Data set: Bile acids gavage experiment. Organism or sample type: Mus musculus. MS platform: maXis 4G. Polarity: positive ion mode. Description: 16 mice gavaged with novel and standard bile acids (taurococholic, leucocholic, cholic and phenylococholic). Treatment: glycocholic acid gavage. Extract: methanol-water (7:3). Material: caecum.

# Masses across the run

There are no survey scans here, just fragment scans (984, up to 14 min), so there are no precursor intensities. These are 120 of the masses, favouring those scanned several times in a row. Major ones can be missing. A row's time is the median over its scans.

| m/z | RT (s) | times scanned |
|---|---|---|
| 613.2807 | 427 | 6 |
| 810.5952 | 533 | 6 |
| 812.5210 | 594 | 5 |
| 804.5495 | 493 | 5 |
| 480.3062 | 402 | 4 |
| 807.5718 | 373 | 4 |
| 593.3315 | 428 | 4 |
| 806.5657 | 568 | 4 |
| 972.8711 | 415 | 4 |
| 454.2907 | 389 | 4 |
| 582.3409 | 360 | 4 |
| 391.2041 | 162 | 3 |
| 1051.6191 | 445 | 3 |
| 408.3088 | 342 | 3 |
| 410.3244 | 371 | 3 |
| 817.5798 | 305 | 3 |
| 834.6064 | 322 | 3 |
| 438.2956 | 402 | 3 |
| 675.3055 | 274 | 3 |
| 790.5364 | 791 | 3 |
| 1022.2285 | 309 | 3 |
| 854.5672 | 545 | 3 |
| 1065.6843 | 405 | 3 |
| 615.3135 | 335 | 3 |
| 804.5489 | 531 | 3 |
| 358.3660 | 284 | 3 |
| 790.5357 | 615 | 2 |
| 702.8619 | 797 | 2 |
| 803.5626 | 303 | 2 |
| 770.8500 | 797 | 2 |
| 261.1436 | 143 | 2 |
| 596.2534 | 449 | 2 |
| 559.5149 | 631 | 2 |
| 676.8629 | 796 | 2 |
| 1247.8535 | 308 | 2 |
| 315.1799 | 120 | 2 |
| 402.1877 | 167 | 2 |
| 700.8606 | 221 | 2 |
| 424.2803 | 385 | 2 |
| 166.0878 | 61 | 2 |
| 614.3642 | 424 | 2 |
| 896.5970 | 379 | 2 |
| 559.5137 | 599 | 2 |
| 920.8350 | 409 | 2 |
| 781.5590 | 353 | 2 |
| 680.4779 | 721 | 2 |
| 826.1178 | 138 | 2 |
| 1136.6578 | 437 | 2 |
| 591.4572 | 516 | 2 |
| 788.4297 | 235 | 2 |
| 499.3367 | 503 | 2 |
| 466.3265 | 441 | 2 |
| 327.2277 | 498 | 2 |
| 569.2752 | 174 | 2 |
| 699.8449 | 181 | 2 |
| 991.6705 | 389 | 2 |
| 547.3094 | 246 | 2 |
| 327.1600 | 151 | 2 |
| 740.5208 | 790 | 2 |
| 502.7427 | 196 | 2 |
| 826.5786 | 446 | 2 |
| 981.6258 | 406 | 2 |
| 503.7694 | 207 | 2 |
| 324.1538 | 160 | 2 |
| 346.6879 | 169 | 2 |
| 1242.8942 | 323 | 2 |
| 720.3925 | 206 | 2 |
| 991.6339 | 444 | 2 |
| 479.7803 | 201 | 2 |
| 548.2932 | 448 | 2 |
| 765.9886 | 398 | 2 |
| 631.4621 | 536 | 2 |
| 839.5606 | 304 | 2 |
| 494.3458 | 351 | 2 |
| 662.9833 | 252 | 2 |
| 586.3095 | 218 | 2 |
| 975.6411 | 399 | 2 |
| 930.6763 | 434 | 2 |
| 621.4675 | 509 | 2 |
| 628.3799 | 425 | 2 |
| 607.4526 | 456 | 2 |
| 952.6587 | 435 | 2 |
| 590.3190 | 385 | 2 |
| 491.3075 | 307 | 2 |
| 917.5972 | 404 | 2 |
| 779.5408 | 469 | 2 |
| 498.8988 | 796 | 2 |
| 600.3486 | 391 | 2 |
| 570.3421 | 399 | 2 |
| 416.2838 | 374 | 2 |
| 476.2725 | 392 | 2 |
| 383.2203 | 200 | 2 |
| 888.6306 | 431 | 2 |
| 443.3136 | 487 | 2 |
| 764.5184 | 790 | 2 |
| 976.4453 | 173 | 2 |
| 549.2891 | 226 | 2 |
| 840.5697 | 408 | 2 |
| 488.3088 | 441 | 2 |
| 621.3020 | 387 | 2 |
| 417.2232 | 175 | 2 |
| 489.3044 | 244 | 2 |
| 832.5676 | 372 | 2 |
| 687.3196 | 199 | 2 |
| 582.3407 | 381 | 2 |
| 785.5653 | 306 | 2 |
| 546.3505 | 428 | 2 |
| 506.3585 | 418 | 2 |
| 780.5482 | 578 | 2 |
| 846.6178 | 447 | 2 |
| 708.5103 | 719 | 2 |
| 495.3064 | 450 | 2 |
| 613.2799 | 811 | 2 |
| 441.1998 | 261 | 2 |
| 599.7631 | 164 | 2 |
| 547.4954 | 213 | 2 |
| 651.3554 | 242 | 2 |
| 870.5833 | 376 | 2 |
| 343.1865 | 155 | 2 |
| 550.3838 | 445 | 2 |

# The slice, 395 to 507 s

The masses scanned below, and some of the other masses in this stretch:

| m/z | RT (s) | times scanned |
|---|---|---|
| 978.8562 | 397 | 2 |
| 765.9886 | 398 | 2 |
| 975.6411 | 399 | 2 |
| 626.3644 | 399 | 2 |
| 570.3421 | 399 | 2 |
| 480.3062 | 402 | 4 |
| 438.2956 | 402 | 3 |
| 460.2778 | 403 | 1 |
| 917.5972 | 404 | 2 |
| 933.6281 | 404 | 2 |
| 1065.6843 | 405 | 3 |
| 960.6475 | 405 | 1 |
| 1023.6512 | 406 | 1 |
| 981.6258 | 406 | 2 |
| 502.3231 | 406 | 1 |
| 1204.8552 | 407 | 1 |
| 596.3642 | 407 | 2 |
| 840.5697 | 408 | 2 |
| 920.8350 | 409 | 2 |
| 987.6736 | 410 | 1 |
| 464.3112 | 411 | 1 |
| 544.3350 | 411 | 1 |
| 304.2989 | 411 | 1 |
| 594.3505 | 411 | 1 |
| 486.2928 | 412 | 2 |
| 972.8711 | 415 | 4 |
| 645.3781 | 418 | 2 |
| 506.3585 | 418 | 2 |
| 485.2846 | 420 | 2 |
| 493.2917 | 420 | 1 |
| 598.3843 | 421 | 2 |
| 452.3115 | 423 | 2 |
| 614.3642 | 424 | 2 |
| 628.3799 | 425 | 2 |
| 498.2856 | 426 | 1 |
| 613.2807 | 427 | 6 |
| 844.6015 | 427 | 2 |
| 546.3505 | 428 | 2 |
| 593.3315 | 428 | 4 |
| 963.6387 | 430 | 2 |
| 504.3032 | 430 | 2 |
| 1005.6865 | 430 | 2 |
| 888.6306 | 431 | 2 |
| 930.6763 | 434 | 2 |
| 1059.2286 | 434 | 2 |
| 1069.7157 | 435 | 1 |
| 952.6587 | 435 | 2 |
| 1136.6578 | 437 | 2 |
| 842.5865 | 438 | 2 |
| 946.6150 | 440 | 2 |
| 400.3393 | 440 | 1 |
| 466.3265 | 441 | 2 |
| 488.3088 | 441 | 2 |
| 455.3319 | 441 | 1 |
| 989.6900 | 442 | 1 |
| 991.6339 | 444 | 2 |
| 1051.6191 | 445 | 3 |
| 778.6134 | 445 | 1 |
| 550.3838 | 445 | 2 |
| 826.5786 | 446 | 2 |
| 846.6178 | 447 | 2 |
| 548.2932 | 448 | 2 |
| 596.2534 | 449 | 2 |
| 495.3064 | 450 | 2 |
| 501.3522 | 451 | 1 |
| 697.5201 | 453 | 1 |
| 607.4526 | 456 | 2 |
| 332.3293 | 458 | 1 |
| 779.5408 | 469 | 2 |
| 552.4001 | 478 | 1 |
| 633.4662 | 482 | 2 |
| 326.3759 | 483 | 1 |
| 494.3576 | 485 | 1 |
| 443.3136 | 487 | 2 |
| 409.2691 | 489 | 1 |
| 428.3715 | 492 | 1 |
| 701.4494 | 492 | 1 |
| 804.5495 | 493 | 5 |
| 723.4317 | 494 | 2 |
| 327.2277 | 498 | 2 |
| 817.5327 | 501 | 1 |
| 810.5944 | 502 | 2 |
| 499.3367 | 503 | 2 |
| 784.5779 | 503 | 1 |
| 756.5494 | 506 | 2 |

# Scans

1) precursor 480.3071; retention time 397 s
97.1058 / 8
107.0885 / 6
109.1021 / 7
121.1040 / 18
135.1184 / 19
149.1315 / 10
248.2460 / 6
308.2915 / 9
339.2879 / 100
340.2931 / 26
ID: LPE 18:1, C23H46NO7P, [M+H]+; lysophosphatidylethanolamine by its class-specific fragments. The chain is known only by its carbons and double bonds.
Fragment ions: m/z 109.1021 C8H13+

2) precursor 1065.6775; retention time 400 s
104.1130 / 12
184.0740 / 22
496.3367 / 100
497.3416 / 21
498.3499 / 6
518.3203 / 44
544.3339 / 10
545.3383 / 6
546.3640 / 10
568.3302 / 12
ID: Composition C52H104N2NaO14P2+; not identified further. This scan alone may not settle the call. (p = 0.94)

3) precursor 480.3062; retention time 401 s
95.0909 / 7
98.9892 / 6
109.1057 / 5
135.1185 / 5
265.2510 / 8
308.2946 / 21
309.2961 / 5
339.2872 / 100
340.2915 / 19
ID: lysophosphatidylethanolamine; LPE 18:1; C23H46NO7P; [M+H]+. Double-bond position and branching are not determined.
Fragment ions: m/z 308.2946 C20H38NO+ (loss of C3H9O6P)

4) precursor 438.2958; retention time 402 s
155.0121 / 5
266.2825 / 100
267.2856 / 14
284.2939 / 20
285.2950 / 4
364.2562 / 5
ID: Composition C21H45NO6P+; not identified further. This scan alone may not settle the call.

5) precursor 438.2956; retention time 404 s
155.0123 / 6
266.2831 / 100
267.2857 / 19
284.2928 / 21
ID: Composition C21H45NO6P+; not identified further. This scan alone may not settle the call.

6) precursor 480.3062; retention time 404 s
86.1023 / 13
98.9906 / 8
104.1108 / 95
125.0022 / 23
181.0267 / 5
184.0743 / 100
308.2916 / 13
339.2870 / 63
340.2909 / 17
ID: Composition C23H47NO7P+; not identified further. This scan alone may not settle the call.

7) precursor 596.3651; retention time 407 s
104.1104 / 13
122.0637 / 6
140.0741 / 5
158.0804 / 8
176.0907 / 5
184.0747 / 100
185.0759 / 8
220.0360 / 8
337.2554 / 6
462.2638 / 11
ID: Composition C32H55NO7P+; not identified further. This scan alone may not settle the call.

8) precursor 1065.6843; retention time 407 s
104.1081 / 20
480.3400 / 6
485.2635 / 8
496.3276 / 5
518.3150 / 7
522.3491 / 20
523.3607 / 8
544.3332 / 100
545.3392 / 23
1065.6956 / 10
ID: Composition C52H104N2NaO14P2+; not identified further. Much of the strong signal is not assigned to this ion.

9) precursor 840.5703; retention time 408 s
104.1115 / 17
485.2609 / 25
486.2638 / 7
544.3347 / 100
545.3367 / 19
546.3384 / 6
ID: Best ion formula, uncertain: C44H84NNaO10P+. This ion alone may not settle the call.

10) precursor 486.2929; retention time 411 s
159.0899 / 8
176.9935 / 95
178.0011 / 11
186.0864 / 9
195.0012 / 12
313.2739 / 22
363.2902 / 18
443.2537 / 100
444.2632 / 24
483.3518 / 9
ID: Composition C23H46NNaO6P+; not identified further. (p = 0.96).
Fragment ions: m/z 443.2537 C21H41NaO6P+ (loss of C2H5N); m/z 313.2739 C19H37O3+ (loss of C4H9NNaO3P); m/z 176.9935 C3H7NaO5P+

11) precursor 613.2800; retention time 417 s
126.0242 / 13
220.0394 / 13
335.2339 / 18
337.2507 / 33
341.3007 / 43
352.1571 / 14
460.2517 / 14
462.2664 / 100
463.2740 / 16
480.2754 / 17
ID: Best ion formula, uncertain: C26H49N2O10S2+. (p = 0.66).
Chance of each structure for C26H45NO10S2 [M+NH4]+: 3-Sulfocholyltaurine, CC(CCC(=O)NCCS(=O)(=O)O)C1CCC2C3C(O)CC4CC(OS(=O)(=O)O)CCC4(C)C3CC(O)C12C: 0.10; CC(CCC(=O)NCCS(=O)(=O)O)C1CCC2C3C(OS(=O)(=O)O)CC4CC(O)CCC4(C)C3CC(O)C12C: 0.06; CC(CCC(=O)NCCS(=O)(=O)O)C1CCC2C3C(OS(=O)(=O)O)C(O)C4CC(O)CCC4(C)C3CCC12C: 0.06; not listed: 0.78
Fragment ions: m/z 463.2740 C23H43O7S+ (loss of C3H6N2O3S); m/z 460.2517 C23H40O7S+•; m/z 341.3007 C20H41N2S+; m/z 335.2339 C19H31N2O3+; m/z 126.0242 C5H6N2S+•

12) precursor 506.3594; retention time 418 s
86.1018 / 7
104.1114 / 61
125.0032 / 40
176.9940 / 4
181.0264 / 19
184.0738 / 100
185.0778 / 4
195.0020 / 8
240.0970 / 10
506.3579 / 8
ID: C26H53NO6P+; most likely C26H52NO6P as [M+H]+. No structure assigned. This scan alone may not settle the call. (p = 0.81).
Fragment ions: m/z 506.3579 C26H53NO6P+ (precursor); m/z 184.0738 C5H15NO4P+; m/z 181.0264 C5H10O5P+

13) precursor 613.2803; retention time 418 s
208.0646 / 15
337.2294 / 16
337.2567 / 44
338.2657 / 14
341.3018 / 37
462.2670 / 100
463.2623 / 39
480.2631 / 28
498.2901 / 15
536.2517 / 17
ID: Best ion formula, uncertain: C26H49N2O10S2+. (p = 0.59).
Chance of each structure for C26H45NO10S2 [M+NH4]+: 3-Sulfocholyltaurine, CC(CCC(=O)NCCS(=O)(=O)O)C1CCC2C3C(O)CC4CC(OS(=O)(=O)O)CCC4(C)C3CC(O)C12C: 0.23; CC(CCC(=O)NCCS(=O)(=O)O)C1CCC2C3C(OS(=O)(=O)O)CC4CC(O)CCC4(C)C3CC(O)C12C: 0.04; not listed: 0.73
Fragment ions: m/z 536.2517 C24H42NO10S+ (loss of C2H7NS); m/z 498.2901 C23H48NO6S2+ (loss of C3HNO4); m/z 480.2631 C22H42NO8S+ (loss of C4H7NO2S); m/z 463.2623 C25H39N2O4S+; m/z 337.2567 C21H37OS+; m/z 337.2294 C22H29N2O+; m/z 208.0646 C7H14NO4S+

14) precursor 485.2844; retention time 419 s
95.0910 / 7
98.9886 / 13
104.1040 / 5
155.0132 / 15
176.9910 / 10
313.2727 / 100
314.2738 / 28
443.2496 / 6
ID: Likely the lipid LPG 16:0 (C22H45O9P, [M+H]+). This scan alone may not settle the call. (p = 0.71).
Fragment ions: m/z 313.2727 C19H37O3+ (loss of C3H9O6P)

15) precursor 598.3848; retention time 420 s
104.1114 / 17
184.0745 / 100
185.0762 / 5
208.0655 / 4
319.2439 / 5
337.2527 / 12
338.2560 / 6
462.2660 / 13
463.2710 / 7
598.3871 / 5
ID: Likely the lipid LPC 24:5 (C32H56NO7P, [M+H]+). This scan alone may not settle the call. (p = 0.71).
Fragment ions: m/z 598.3871 C32H57NO7P+ (precursor); m/z 319.2439 C24H31+; m/z 184.0745 C5H15NO4P+

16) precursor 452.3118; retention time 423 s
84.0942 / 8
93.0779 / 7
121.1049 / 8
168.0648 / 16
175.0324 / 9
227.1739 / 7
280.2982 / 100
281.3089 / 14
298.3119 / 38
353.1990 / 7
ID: Composition C22H47NO6P+; not identified further. This scan alone may not settle the call.

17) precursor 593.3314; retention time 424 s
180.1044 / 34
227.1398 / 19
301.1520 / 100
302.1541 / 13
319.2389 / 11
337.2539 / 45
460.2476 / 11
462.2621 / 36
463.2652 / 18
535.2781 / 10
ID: Best ion formula, uncertain: C33H45N4O6+. This scan alone may not settle the call. (p = 0.83).
Chance of each structure for C33H44N4O6 [M+H]+: Urobilinogen, CCC1=C(C)C(Cc2[nH]c(Cc3[nH]c(CC4NC(=O)C(C)=C4CC)c(C)c3CCC(=O)O)c(CCC(=O)O)c2C)NC1=O: 0.09; CCC1=C(C)C(Cc2[nH]c(Cc3[nH]c(C=C4NC(=O)C(C)C4CC)c(C)c3CCC(O)O)c(CCC(=O)O)c2C)=NC1=O: 0.03; C=CC1=C(C)C(Cc2[nH]c(Cc3[nH]c(C=C4NC(=O)C(C)C4CC)c(C)c3CCC(O)O)c(CCC(=O)O)c2C)NC1=O: 0.03; CCC1=C(C)C(Cc2[nH]c(Cc3[nH]c(C=C4NC(O)C(C)C4CC)c(C)c3CCC(=O)O)c(CCC(=O)O)c2C)=NC1=O: 0.03; C=CC1=C(C)C(Cc2[nH]c(Cc3[nH]c(CC4NC(=O)C(C)C4CC)c(C)c3CCC(=O)O)c(CCC(=O)O)c2C)NC1=O: 0.03; not listed: 0.79
Fragment ions: m/z 462.2621 C24H36N3O6+ (loss of C9H9N); m/z 337.2539 C24H33O+; m/z 319.2389 C19H31N2O2+; m/z 301.1520 C12H21N4O5+; m/z 227.1398 C11H19N2O3+

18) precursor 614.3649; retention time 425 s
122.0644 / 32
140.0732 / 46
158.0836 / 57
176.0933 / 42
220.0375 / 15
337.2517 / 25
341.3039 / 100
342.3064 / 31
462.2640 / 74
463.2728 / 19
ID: Best ion formula, uncertain: C28H57NO11P+. This ion alone may not settle the call. (p = 0.62).
Fragment ions: m/z 462.2640 C26H38O7+•; m/z 341.3039 C21H41O3+; m/z 220.0375 C7H11NO5P+

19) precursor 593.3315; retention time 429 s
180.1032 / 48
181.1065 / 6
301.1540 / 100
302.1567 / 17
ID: Composition C33H45N4O6+; not identified further. (p = 1.00).
Fragment ions: m/z 301.1540 C17H21N2O3+

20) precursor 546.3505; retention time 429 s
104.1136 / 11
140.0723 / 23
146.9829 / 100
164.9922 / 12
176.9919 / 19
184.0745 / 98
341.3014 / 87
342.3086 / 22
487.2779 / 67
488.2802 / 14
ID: Composition C26H54NNaO7P+; not identified further. (p = 1.00).
Fragment ions: m/z 487.2779 C23H45NaO7P+ (loss of C3H9N); m/z 176.9919 C3H7NaO5P+; m/z 164.9922 C2H7NaO5P+; m/z 146.9829 C2H5NaO4P+

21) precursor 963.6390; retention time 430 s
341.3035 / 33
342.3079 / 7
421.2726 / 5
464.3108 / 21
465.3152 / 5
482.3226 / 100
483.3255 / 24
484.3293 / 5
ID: Composition C46H97N2O14P2+; not identified further. (p = 0.95)

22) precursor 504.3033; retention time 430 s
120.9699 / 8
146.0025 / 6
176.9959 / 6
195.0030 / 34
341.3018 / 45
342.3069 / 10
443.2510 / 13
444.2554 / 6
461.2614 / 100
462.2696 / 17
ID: Composition C23H48NNaO7P+; not identified further. This scan alone may not settle the call.

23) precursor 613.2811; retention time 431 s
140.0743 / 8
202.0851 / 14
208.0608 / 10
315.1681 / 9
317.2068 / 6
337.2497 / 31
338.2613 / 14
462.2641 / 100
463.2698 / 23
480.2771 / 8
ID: Tentatively 3-Sulfocholyltaurine, CC(CCC(=O)NCCS(=O)(=O)O)C1CCC2C3C(O)CC4CC(OS(=O)(=O)O)CCC4(C)C3CC(O)C12C or a related isomer (C26H45NO10S2, [M+NH4]+). This scan alone may not settle the call. (p = 0.51).
Chance of each structure for C26H45NO10S2 [M+NH4]+: 3-Sulfocholyltaurine, CC(CCC(=O)NCCS(=O)(=O)O)C1CCC2C3C(O)CC4CC(OS(=O)(=O)O)CCC4(C)C3CC(O)C12C: 0.22; CC(CCC(=O)NCCS(=O)(=O)O)C1CCC2C3C(OS(=O)(=O)O)CC4CC(O)CCC4(C)C3CC(O)C12C: 0.11; not listed: 0.67
Fragment ions: m/z 338.2613 C24H34O+•; m/z 337.2497 C19H33N2O3+; m/z 208.0608 C10H10NO4+

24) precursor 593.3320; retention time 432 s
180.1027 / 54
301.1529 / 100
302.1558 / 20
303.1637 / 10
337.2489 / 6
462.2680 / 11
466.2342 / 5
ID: C33H45N4O6+; most likely C33H44N4O6 as [M+H]+. No structure assigned. (p = 0.96).
Chance of each structure for C33H44N4O6 [M+H]+: Urobilinogen, CCC1=C(C)C(Cc2[nH]c(Cc3[nH]c(CC4NC(=O)C(C)=C4CC)c(C)c3CCC(=O)O)c(CCC(=O)O)c2C)NC1=O: 0.45; not listed: 0.55
Fragment ions: m/z 466.2342 C26H32N3O5+ (loss of C7H13NO); m/z 462.2680 C32H34N2O+•; m/z 337.2489 C19H33N2O3+; m/z 303.1637 C21H21NO+•; m/z 301.1529 C14H23NO6+•; m/z 180.1027 C10H14NO2+

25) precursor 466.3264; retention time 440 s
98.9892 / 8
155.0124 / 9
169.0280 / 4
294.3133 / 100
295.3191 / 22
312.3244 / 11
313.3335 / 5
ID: Composition C23H49NO6P+; not identified further. This scan alone may not settle the call.

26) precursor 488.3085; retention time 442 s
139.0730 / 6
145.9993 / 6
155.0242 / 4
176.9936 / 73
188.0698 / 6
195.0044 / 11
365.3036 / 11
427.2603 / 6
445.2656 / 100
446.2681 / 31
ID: Composition C23H48NNaO6P+; not identified further. This scan alone may not settle the call.

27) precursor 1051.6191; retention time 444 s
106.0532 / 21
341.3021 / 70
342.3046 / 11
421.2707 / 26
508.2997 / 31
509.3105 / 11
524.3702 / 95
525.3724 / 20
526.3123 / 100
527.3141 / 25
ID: Best ion formula, uncertain: C48H97N2O18P2+. Much of the strong signal is not assigned to this ion.

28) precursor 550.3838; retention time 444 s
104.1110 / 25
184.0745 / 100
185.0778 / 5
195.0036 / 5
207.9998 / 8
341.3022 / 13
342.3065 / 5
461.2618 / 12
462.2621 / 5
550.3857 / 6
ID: Lipid LPC 20:1 (C28H56NO7P, [M+H]+); chains and positions are not fixed. (p = 0.98).
Fragment ions: m/z 550.3857 C28H57NO7P+ (precursor); m/z 207.9998 C5H7NO6P+; m/z 184.0745 C5H15NO4P+

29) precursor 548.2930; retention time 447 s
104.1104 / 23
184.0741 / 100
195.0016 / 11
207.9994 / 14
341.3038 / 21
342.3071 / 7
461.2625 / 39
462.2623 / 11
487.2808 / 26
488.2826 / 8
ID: Composition C24H48NNaO9P+; not identified further. (p = 0.93).
Fragment ions: m/z 487.2808 C23H45NaO7P+ (loss of CH3NO2); m/z 341.3038 C21H41O3+; m/z 207.9994 C3H8NNaO6P+

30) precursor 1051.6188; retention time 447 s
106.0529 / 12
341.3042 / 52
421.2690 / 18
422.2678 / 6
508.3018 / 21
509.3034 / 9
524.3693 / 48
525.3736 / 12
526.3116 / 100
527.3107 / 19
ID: Best ion formula, uncertain: C48H97N2O18P2+. Much of the strong signal is not assigned to this ion.

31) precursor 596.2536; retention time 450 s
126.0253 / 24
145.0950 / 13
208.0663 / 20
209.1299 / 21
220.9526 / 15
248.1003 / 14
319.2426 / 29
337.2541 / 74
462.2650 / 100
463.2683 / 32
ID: C26H46NO10S2+; most likely C26H45NO10S2 as [M+H]+. No structure assigned. This scan alone may not settle the call. (p = 0.71).
Chance of each structure for C26H45NO10S2 [M+H]+: 3-Sulfocholyltaurine, CC(CCC(=O)NCCS(=O)(=O)O)C1CCC2C3C(O)CC4CC(OS(=O)(=O)O)CCC4(C)C3CC(O)C12C: 0.18; CC(CCC(=O)NCCS(=O)(=O)O)C1CCC2C3C(OS(=O)(=O)O)CC4CC(O)CCC4(C)C3CC(O)C12C: 0.08; CC(CCC(=O)NCCS(=O)(=O)O)C1CCC2C3C(OS(=O)(=O)O)C(O)C4CC(O)CCC4(C)C3CCC12C: 0.03; not listed: 0.71
Fragment ions: m/z 337.2541 C24H33O+; m/z 319.2426 C24H31+

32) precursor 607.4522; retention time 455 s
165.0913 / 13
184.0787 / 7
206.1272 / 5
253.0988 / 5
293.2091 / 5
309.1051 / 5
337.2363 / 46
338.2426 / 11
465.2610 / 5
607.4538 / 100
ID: Best ion formula, uncertain: C34H64NaO7+. (p = 0.56).
Fragment ions: m/z 607.4538 C34H64NaO7+ (precursor); m/z 293.2091 C16H30NaO3+; m/z 165.0913 C10H13O2+

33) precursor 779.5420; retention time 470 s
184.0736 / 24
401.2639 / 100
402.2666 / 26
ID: Best ion formula, uncertain: C44H77NO8P+. What was isolated is the M+1 isotope of that ion.

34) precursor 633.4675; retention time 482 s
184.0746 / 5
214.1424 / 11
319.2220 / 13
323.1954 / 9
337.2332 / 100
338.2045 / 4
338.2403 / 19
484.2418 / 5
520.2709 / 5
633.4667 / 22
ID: Best ion formula, uncertain: C36H66NaO7+. This scan alone may not settle the call.

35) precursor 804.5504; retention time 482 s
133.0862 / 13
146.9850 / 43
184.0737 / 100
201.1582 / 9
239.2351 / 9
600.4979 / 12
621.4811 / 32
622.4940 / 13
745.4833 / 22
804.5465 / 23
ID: Likely the lipid PC 38:7 (C46H78NO8P, [M+H]+). (p = 0.76).
Fragment ions: m/z 804.5465 C46H79NO8P+ (precursor); m/z 745.4833 C43H70O8P+ (loss of C3H9N); m/z 600.4979 C38H66NO4+; m/z 184.0737 C5H15NO4P+; m/z 146.9850 C4H4O4P+

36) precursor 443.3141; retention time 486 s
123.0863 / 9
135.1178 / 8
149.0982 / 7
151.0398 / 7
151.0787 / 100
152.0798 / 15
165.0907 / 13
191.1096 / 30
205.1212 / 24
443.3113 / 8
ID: Best ion formula, uncertain: C28H43O4+. This scan alone may not settle the call. Much of the strong signal is not assigned to this ion.

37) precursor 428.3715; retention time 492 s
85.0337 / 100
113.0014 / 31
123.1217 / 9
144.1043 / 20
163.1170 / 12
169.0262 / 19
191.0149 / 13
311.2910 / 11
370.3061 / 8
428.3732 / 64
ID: Best ion formula, uncertain: C25H50NO4+. Much of the strong signal is not assigned to this ion.

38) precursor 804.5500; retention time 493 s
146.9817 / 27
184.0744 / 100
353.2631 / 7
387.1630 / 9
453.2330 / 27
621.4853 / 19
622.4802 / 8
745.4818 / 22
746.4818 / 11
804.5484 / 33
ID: C46H79NO8P+; most likely C46H78NO8P as [M+H]+. No structure assigned. (p = 0.91).
Fragment ions: m/z 804.5484 C46H79NO8P+ (precursor); m/z 745.4818 C43H70O8P+ (loss of C3H9N); m/z 622.4802 C33H69NO7P+ (loss of C13H10O); m/z 621.4853 C34H70O7P+ (loss of C12H9NO); m/z 184.0744 C5H15NO4P+

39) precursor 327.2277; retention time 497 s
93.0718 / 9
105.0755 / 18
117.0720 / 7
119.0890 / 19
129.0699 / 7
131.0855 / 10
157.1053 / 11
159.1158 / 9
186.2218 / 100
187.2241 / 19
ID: Best ion formula, uncertain: C20H32NaO2+. This scan alone may not settle the call.

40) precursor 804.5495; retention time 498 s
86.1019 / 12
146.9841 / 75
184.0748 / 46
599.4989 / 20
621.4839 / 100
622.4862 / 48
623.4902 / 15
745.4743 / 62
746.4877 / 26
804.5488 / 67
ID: C44H80NNaO8P+; most likely C44H80NO8P as [M+Na]+. No structure assigned. (p = 0.81). Class: Glycerophospholipids.
Fragment ions: m/z 746.4877 C41H72NaO8P+•; m/z 146.9841 C4H4O4P+

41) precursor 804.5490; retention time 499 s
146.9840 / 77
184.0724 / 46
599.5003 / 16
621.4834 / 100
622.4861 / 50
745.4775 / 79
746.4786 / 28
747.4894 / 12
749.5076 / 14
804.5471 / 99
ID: No formula scored well. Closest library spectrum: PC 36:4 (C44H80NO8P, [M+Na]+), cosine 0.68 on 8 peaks; too weak to name it.

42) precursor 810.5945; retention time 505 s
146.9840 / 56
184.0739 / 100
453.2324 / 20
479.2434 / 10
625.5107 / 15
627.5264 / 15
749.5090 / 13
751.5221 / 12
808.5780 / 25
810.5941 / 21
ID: C46H85NO8P+; most likely C46H84NO8P as [M+H]+. No structure assigned. (p = 0.89).
Fragment ions: m/z 810.5941 C46H85NO8P+ (precursor); m/z 625.5107 C40H67NO4+•; m/z 184.0739 C5H15NO4P+; m/z 146.9840 C4H4O4P+

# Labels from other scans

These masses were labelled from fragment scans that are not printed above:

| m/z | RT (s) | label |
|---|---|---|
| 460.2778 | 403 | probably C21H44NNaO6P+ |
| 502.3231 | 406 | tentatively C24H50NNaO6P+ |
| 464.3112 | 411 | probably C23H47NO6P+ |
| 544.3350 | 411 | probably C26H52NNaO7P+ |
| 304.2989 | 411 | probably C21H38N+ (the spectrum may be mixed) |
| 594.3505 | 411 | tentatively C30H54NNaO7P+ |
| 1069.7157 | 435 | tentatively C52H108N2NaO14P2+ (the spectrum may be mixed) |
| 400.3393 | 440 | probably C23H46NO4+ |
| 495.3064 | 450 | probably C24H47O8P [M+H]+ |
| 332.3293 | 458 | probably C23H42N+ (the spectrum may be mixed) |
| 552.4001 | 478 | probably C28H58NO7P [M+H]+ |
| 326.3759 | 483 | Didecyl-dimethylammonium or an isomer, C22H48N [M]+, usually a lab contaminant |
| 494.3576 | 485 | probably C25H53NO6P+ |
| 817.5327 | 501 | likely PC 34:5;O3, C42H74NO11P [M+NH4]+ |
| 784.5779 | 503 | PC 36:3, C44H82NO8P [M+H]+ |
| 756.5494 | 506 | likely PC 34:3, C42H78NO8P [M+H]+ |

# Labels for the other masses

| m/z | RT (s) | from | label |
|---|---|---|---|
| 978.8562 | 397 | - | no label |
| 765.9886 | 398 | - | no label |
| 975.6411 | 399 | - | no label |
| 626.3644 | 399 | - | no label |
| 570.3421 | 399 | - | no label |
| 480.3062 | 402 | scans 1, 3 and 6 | LPE 18:1, C23H46NO7P [M+H]+ |
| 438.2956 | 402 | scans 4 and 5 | probably C21H45NO6P+ |
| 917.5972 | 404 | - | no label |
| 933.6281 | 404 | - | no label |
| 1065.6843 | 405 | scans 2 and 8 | probably C52H104N2NaO14P2+ |
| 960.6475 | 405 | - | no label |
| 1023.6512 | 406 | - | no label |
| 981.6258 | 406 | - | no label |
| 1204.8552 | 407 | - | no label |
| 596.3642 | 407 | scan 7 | probably C32H55NO7P+ |
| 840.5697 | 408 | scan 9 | tentatively C44H84NNaO10P+ |
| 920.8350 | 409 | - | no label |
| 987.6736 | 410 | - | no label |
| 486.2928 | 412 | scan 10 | C23H46NNaO6P+ |
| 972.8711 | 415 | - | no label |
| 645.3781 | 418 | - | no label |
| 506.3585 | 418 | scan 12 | probably C26H52NO6P [M+H]+ |
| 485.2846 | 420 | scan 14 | likely LPG 16:0, C22H45O9P [M+H]+ |
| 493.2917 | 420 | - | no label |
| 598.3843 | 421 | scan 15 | likely LPC 24:5, C32H56NO7P [M+H]+ |
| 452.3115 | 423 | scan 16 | probably C22H47NO6P+ |
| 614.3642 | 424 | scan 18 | tentatively C28H57NO11P+ |
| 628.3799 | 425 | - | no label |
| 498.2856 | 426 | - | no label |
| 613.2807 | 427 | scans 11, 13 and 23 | tentatively 3-Sulfocholyltaurine or an isomer, C26H45NO10S2 [M+NH4]+ |
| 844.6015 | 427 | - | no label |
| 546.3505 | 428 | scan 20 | C26H54NNaO7P+ |
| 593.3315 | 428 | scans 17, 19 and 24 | probably C33H44N4O6 [M+H]+ |
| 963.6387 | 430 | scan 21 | C46H97N2O14P2+ |
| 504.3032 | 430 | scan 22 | probably C23H48NNaO7P+ |
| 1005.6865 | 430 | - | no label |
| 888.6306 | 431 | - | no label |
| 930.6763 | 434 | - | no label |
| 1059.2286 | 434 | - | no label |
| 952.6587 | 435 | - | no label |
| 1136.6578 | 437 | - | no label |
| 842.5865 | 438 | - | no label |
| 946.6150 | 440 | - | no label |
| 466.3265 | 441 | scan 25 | probably C23H49NO6P+ |
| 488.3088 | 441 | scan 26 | probably C23H48NNaO6P+ |
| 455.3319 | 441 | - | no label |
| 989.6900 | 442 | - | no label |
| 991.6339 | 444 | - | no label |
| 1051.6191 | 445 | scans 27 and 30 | tentatively C48H97N2O18P2+ (the spectrum may be mixed) |
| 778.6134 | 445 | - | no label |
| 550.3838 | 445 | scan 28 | LPC 20:1, C28H56NO7P [M+H]+ |
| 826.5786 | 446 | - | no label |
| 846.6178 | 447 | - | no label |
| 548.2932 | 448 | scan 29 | C24H48NNaO9P+ |
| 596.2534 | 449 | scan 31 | probably C26H45NO10S2 [M+H]+ |
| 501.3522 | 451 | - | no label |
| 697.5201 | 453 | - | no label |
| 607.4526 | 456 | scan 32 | tentatively C34H64NaO7+ |
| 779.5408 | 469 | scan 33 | perhaps an isotope peak of C44H77NO8P+ |
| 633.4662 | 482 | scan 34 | tentatively C36H66NaO7+ |
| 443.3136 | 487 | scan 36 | tentatively C28H43O4+ (the spectrum may be mixed) |
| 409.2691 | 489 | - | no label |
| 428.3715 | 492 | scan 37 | tentatively C25H50NO4+ (the spectrum may be mixed) |
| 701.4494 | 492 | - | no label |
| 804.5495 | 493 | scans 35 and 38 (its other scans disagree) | likely PC 38:7, C46H78NO8P [M+H]+ |
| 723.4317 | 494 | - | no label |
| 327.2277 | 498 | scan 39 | tentatively C20H32NaO2+ |
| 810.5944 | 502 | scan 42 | probably C46H84NO8P [M+H]+ |
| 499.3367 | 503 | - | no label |